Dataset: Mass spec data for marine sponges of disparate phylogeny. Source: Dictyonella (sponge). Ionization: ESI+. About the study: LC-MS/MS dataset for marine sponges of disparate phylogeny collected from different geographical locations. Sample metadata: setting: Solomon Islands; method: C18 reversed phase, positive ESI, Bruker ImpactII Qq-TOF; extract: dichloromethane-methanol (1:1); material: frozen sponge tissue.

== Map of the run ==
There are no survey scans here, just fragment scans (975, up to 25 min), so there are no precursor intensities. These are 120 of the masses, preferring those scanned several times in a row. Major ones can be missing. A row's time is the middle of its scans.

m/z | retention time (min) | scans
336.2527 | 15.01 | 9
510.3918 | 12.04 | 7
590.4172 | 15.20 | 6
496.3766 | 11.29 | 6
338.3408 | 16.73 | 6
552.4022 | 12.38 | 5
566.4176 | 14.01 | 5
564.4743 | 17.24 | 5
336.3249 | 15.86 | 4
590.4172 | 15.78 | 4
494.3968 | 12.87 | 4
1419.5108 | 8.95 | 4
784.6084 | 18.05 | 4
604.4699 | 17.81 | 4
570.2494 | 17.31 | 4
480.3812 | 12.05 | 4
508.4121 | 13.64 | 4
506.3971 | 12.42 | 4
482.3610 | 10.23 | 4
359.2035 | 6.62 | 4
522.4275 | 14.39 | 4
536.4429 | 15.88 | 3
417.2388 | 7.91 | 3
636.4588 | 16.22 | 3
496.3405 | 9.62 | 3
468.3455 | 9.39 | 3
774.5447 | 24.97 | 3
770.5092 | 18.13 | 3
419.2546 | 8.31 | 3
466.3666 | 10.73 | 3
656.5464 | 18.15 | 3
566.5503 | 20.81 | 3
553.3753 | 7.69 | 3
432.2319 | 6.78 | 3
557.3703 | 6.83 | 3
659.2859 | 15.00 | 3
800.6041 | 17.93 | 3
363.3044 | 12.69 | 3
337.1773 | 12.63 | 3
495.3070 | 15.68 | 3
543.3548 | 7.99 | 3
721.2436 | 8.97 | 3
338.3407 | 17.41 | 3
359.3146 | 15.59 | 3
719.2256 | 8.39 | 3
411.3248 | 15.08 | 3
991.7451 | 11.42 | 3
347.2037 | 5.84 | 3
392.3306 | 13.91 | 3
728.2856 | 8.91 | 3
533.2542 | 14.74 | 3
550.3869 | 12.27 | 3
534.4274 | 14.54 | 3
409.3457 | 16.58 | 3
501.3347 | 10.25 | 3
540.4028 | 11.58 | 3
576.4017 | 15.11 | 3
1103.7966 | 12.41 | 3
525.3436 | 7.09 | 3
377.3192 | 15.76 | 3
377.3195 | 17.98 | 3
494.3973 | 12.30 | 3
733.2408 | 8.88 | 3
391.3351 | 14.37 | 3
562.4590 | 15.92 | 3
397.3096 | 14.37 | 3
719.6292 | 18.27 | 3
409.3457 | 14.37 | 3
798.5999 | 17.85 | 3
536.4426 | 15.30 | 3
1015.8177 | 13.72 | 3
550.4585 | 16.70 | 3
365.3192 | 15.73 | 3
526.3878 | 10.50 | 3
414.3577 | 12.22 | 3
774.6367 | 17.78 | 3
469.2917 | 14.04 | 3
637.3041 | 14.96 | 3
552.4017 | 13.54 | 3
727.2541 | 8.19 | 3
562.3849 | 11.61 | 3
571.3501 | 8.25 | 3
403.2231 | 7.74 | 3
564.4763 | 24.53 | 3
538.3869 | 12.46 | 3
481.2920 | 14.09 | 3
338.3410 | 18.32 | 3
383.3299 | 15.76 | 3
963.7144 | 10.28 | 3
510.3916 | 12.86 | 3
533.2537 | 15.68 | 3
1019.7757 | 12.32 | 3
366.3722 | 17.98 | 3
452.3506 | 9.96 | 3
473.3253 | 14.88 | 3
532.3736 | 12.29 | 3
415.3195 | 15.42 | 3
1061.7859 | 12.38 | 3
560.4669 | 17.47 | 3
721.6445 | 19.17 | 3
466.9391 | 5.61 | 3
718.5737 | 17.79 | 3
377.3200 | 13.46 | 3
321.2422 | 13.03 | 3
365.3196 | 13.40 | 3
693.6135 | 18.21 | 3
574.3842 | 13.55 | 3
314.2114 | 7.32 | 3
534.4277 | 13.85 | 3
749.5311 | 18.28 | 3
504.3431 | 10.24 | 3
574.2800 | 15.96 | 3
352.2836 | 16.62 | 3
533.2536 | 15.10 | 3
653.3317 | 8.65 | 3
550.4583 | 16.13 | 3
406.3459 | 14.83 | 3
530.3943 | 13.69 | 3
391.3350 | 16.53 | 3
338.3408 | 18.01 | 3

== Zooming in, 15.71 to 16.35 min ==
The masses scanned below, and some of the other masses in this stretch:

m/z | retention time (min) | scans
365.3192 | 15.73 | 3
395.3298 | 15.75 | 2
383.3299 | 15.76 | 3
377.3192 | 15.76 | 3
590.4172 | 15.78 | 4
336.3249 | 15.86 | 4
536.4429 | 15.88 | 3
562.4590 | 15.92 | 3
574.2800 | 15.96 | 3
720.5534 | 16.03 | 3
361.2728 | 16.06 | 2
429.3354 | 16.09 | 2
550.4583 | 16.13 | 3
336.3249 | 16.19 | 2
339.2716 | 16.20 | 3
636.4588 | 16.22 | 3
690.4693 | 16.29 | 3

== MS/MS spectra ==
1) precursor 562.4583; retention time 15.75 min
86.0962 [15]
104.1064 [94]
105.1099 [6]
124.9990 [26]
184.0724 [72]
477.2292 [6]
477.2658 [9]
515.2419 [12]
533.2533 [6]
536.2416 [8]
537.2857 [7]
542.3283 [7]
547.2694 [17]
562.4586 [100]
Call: Ion formula probably C31H65NO5P+. (p = 0.80).
Ranked candidates for C31H64NO5P [M+H]+: CCCCCCCCCCCCCCCCCCCCOC1CCCC1COP(=O)([O-])OCC[N+](C)(C)C (8%) | CCCCCCCCCCCCCCCCCCCCOCC1CCCC1OP(=O)([O-])OCC[N+](C)(C)C (6%) | none of these (86%)
Peak assignments: 86.0962 = C5H12N+ | 104.1064 = C5H14NO+ | 124.9990 = C2H6O4P+ | 562.4586 = C31H65NO5P+ (precursor)

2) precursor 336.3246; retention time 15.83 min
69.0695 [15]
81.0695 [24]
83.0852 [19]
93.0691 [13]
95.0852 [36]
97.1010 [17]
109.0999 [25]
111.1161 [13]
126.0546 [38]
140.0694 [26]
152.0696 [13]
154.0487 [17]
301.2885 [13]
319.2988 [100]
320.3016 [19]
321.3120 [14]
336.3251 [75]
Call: Ion formula probably C22H42NO+. This scan alone may not settle the call. (p = 0.86).
Peak assignments: 69.0695 = C5H9+ | 81.0695 = C6H9+ | 83.0852 = C6H11+ | 93.0691 = C7H9+ | 95.0852 = C7H11+ | 97.1010 = C7H13+ | 109.0999 = C8H13+ | 111.1161 = C8H15+ | 301.2885 = C22H37+ (H2O + NH3 lost) | 319.2988 = C22H39O+ (NH3 lost) | 336.3251 = C22H42NO+ (precursor)

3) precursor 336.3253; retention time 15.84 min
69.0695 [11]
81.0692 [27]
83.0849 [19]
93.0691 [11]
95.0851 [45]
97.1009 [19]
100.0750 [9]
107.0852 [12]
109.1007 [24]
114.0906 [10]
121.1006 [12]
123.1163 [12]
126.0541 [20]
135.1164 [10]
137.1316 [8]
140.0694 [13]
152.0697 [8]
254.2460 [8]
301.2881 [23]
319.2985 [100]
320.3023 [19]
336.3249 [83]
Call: Tentatively the lipid FA 22:2 amide (C22H41NO, [M+H]+). (p = 0.72).
Peak assignments: 69.0695 = C5H9+ | 81.0692 = C6H9+ | 83.0849 = C6H11+ | 93.0691 = C7H9+ | 95.0851 = C7H11+ | 97.1009 = C7H13+ | 100.0750 = C5H10NO+ | 107.0852 = C8H11+ | 109.1007 = C8H13+ | 114.0906 = C6H12NO+ | 121.1006 = C9H13+ | 123.1163 = C9H15+ | 135.1164 = C10H15+ | 137.1316 = C10H17+ | 254.2460 = C16H32NO+ (C6H10 lost) | 301.2881 = C22H37+ (H2O + NH3 lost) | 319.2985 = C22H39O+ (NH3 lost) | 336.3249 = C22H42NO+ (precursor)

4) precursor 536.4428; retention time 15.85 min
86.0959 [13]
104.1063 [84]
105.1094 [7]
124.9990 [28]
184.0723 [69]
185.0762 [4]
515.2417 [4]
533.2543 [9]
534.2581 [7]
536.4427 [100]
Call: C29H63NO5P+; most likely C29H62NO5P as [M+H]+. No structure assigned. (p = 0.80). Likely class: Glycerophospholipids.
Ranked candidates for C29H62NO5P [M+H]+: CCCCCCCCCCCCCCCCCCCCCCC(O)COP(=O)([O-])OCC[N+](C)(C)C (in silico) (6%) | CCCCCCCCCCCCCCCCCCCCC(COP(=O)([O-])OCC[N+](C)(C)C)OCC (in silico) (4%) | CCCCCCCCCCCCCCCCCCCCCC(CO)COP(=O)([O-])OCC[N+](C)(C)C (in silico) (3%) | CCCCCCCCCCCCCCCCCCCCCC(COP(=O)([O-])OCC[N+](C)(C)C)OC (in silico) (3%) | none of these (84%)
Peak assignments: 86.0959 = C5H12N+ | 104.1063 = C5H14NO+ | 124.9990 = C2H6O4P+ | 536.4427 = C29H63NO5P+ (precursor)

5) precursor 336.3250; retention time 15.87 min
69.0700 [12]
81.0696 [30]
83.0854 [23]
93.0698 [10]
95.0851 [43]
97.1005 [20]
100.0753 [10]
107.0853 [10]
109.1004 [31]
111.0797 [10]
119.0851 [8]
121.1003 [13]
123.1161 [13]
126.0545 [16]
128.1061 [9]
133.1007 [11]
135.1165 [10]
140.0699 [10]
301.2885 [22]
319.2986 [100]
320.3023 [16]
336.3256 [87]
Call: C22H42NO+; most likely C22H41NO as [M+H]+. No structure assigned. (p = 0.92).
Peak assignments: 69.0700 = C5H9+ | 81.0696 = C6H9+ | 83.0854 = C6H11+ | 93.0698 = C7H9+ | 95.0851 = C7H11+ | 97.1005 = C7H13+ | 100.0753 = C5H10NO+ | 107.0853 = C8H11+ | 109.1004 = C8H13+ | 111.0797 = C7H11O+ | 119.0851 = C9H11+ | 121.1003 = C9H13+ | 123.1161 = C9H15+ | 128.1061 = C7H14NO+ | 133.1007 = C10H13+ | 135.1165 = C10H15+ | 301.2885 = C22H37+ (H2O + NH3 lost) | 319.2986 = C22H39O+ (NH3 lost) | 336.3256 = C22H42NO+ (precursor)

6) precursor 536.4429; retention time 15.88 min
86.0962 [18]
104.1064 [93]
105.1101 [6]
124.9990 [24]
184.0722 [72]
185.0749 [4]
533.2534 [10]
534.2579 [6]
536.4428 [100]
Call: C29H63NO5P+; most likely C29H62NO5P as [M+H]+. No structure assigned. (p = 0.80). Likely class: Glycerophospholipids.
Ranked candidates for C29H62NO5P [M+H]+: CCCCCCCCCCCCCCCCCCCCCCC(O)COP(=O)([O-])OCC[N+](C)(C)C (in silico) (6%) | CCCCCCCCCCCCCCCCCCCCC(COP(=O)([O-])OCC[N+](C)(C)C)OCC (in silico) (4%) | CCCCCCCCCCCCCCCCCCCCCC(CO)COP(=O)([O-])OCC[N+](C)(C)C (in silico) (3%) | CCCCCCCCCCCCCCCCCCCCCC(COP(=O)([O-])OCC[N+](C)(C)C)OC (in silico) (3%) | none of these (84%)
Peak assignments: 86.0962 = C5H12N+ | 104.1064 = C5H14NO+ | 124.9990 = C2H6O4P+ | 536.4428 = C29H63NO5P+ (precursor)

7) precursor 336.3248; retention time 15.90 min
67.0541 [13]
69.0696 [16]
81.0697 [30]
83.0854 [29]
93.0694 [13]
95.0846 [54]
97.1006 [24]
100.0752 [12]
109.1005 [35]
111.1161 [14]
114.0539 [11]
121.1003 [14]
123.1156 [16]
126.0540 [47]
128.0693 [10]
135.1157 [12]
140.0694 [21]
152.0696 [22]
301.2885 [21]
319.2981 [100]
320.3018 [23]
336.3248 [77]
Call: Tentatively the lipid FA 22:2 amide (C22H41NO, [M+H]+). This scan alone may not settle the call. (p = 0.61).
Peak assignments: 67.0541 = C5H7+ | 69.0696 = C5H9+ | 81.0697 = C6H9+ | 83.0854 = C6H11+ | 93.0694 = C7H9+ | 95.0846 = C7H11+ | 97.1006 = C7H13+ | 100.0752 = C5H10NO+ | 109.1005 = C8H13+ | 111.1161 = C8H15+ | 121.1003 = C9H13+ | 123.1156 = C9H15+ | 135.1157 = C10H15+ | 301.2885 = C22H37+ (H2O + NH3 lost) | 319.2981 = C22H39O+ (NH3 lost) | 336.3248 = C22H42NO+ (precursor)

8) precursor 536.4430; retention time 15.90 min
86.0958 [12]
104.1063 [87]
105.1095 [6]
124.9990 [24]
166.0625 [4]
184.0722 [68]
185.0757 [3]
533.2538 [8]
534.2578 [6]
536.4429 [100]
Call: C29H63NO5P+; most likely C29H62NO5P as [M+H]+. No structure assigned. (p = 0.80). Likely class: Glycerophospholipids.
Ranked candidates for C29H62NO5P [M+H]+: CCCCCCCCCCCCCCCCCCCCCCC(O)COP(=O)([O-])OCC[N+](C)(C)C (in silico) (6%) | CCCCCCCCCCCCCCCCCCCCC(COP(=O)([O-])OCC[N+](C)(C)C)OCC (in silico) (4%) | CCCCCCCCCCCCCCCCCCCCCC(CO)COP(=O)([O-])OCC[N+](C)(C)C (in silico) (3%) | CCCCCCCCCCCCCCCCCCCCCC(COP(=O)([O-])OCC[N+](C)(C)C)OC (in silico) (3%) | none of these (84%)
Peak assignments: 86.0958 = C5H12N+ | 104.1063 = C5H14NO+ | 124.9990 = C2H6O4P+ | 166.0625 = C5H13NO3P+ | 536.4429 = C29H63NO5P+ (precursor)

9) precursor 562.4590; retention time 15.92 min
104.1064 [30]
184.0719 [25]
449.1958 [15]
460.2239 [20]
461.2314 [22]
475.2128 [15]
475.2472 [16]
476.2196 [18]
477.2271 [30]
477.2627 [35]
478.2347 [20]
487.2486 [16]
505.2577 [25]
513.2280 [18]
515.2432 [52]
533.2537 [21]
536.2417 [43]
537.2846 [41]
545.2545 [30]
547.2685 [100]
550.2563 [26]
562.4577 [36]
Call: Ion formula probably C31H65NO5P+. Much of the strong signal is not assigned to this ion.

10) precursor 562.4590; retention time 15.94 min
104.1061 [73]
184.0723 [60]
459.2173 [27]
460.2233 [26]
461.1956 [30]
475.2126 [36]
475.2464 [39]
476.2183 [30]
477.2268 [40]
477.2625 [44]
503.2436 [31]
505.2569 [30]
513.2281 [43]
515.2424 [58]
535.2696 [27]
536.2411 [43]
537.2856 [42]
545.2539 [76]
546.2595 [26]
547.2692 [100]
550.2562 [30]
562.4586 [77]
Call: Ion formula probably C31H65NO5P+. Much of the strong signal is not assigned to this ion.

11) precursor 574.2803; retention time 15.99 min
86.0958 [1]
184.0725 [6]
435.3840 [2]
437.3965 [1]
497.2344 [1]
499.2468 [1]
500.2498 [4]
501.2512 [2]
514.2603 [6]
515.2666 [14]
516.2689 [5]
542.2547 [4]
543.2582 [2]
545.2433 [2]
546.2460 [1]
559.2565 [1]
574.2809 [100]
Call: Mass differences fit CH4O to 542.2547. Small ions: 86.0958 C5H12N+.

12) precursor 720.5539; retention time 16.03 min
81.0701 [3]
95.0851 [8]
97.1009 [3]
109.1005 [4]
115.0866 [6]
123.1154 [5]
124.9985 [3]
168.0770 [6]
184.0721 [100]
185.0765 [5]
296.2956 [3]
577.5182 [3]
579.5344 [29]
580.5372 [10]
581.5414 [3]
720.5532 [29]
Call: Ion formula C39H79NO8P+; adduct and structure open. (p = 0.99). Likely class: Glycerophospholipids.
Peak assignments: 95.0851 = C7H11+ | 109.1005 = C8H13+ | 168.0770 = C5H15NO3P+ | 579.5344 = C37H71O4+ | 720.5532 = C39H79NO8P+ (precursor)

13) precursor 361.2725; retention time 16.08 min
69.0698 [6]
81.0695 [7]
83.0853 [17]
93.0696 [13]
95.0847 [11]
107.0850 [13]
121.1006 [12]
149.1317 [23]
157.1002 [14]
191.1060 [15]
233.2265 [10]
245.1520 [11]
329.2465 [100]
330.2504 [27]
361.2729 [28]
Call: Ion formula probably C23H37O3+. (p = 0.65).
Ranked candidates for C23H36O3 [M+H]+: CCC(C=CC(C)C1CCC2C3=CC(=O)OC3(OC)CCC21C)C(C)C (16%) | none of these (84%)
Peak assignments: 69.0698 = C5H9+ | 81.0695 = C6H9+ | 83.0853 = C6H11+ | 93.0696 = C7H9+ | 95.0847 = C7H11+ | 107.0850 = C8H11+ | 121.1006 = C9H13+ | 149.1317 = C11H17+ | 157.1002 = C12H13+ | 191.1060 = C12H15O2+ | 233.2265 = C17H29+ | 245.1520 = C16H21O2+ | 329.2465 = C22H33O2+ (CH4O lost) | 361.2729 = C23H37O3+ (precursor)

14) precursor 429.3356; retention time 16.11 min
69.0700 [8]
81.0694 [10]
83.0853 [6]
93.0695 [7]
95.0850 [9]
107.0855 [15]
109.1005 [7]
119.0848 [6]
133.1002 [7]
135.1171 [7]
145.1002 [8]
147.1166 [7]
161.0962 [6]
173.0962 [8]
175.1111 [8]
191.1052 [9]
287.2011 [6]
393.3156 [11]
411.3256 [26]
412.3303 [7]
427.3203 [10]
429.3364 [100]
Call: [M+H]+ of C28H44O3. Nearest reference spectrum Ergosterol peroxide, CC(C)C(C)C=CC(C)C1CCC2C1(C)CCC1C23C=CC2(CC(O)CCC12C)OO3; the fit is partial, so an isomer is as likely.
Peak assignments: 69.0700 = C5H9+ | 81.0694 = C6H9+ | 83.0853 = C6H11+ | 93.0695 = C7H9+ | 95.0850 = C7H11+ | 107.0855 = C8H11+ | 109.1005 = C8H13+ | 119.0848 = C9H11+ | 133.1002 = C10H13+ | 135.1171 = C10H15+ | 145.1002 = C11H13+ | 147.1166 = C11H15+ | 161.0962 = C11H13O+ | 173.0962 = C12H13O+ | 175.1111 = C12H15O+ | 191.1052 = C12H15O2+ | 393.3156 = C28H41O+ (2 H2O lost) | 411.3256 = C28H43O2+ (H2O lost) | 429.3364 = C28H45O3+ (precursor)

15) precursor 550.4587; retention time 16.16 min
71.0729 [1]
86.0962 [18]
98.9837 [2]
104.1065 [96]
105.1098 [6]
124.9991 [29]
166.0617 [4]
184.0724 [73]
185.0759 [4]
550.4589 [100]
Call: Ion formula probably C30H65NO5P+. (p = 0.81).
Peak assignments: 86.0962 = C5H12N+ | 104.1065 = C5H14NO+ | 124.9991 = C2H6O4P+ | 166.0617 = C5H13NO3P+ | 550.4589 = C30H65NO5P+ (precursor)

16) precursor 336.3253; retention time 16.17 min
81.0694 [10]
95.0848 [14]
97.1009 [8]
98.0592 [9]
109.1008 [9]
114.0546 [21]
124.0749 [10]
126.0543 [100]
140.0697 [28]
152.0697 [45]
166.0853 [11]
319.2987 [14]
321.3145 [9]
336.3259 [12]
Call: Ion formula probably C22H42NO+. This scan alone may not settle the call. Much of the strong signal is not assigned to this ion.

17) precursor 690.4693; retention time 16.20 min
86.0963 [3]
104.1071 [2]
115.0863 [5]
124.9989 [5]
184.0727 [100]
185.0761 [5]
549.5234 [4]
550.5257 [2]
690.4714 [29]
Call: Tentatively the lipid PC 28:2;O (C36H68NO9P, [M+H]+). (p = 0.76).
Peak assignments: 124.9989 = C2H6O4P+ | 690.4714 = C36H69NO9P+ (precursor)

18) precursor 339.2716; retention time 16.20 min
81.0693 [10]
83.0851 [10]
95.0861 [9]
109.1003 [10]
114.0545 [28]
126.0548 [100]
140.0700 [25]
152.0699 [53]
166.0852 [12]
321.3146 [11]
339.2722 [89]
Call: C20H36NO3+; most likely C20H35NO3 as [M+H]+. No structure assigned. The selected precursor is its M+1 isotope peak. (p = 0.80)

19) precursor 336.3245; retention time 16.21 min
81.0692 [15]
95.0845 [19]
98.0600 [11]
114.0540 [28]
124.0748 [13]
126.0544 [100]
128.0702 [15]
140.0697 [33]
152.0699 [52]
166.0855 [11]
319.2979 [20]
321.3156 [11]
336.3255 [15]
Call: Mass differences fit NH3 to 319.2979. Small ions: 114.0540 C5H8NO2+, 98.0600 C5H8NO+, 95.0845 C7H11+, 81.0692 C6H9+.

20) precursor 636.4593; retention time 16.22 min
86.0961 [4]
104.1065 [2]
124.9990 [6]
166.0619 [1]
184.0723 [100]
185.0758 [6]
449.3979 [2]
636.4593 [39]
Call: Fragments are those of a phosphatidylcholine. Mass fits PC 25:0, C33H66NO8P, as [M+H]+.
Peak assignments: 86.0961 = C5H12N+ | 124.9990 = C2H6O4P+ | 636.4593 = C33H67NO8P+ (precursor)

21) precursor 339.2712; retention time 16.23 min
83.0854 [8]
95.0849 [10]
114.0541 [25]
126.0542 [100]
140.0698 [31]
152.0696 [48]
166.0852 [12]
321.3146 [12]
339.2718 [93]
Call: C20H36NO3+; most likely C20H35NO3 as [M+H]+. No structure assigned. The selected precursor is its M+1 isotope peak. (p = 0.79)

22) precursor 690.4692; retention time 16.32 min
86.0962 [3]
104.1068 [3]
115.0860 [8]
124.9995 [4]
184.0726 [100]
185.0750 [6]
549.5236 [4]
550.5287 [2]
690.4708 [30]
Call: Tentatively the lipid PC 28:2;O (C36H68NO9P, [M+H]+). (p = 0.76).
Peak assignments: 124.9995 = C2H6O4P+ | 690.4708 = C36H69NO9P+ (precursor)

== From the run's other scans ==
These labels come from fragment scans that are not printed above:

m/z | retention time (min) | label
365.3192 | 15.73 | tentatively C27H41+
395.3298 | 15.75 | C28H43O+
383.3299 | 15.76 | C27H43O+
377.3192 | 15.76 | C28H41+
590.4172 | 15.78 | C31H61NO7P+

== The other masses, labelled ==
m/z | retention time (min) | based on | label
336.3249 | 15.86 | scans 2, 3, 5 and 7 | tentatively FA 22:2 amide, C22H41NO [M+H]+, usually a lab contaminant
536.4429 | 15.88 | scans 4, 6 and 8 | probably C29H62NO5P [M+H]+
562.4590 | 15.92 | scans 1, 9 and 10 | tentatively C31H65NO5P+
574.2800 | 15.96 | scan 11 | unassigned
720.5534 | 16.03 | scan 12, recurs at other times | C39H79NO8P+ (perhaps background, or a peak's tail)
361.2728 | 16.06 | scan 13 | tentatively C23H37O3+
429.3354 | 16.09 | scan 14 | tentatively Ergosterol peroxide or an isomer, C28H44O3 [M+H]+
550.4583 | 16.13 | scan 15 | tentatively C30H65NO5P+
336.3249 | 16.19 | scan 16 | tentatively C22H42NO+ (the spectrum may be mixed)
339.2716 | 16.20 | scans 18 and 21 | perhaps an isotope peak of C20H36NO3+
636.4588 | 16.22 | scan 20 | PC 25:0, C33H66NO8P [M+H]+
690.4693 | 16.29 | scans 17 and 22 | tentatively PC 28:2;O, C36H68NO9P [M+H]+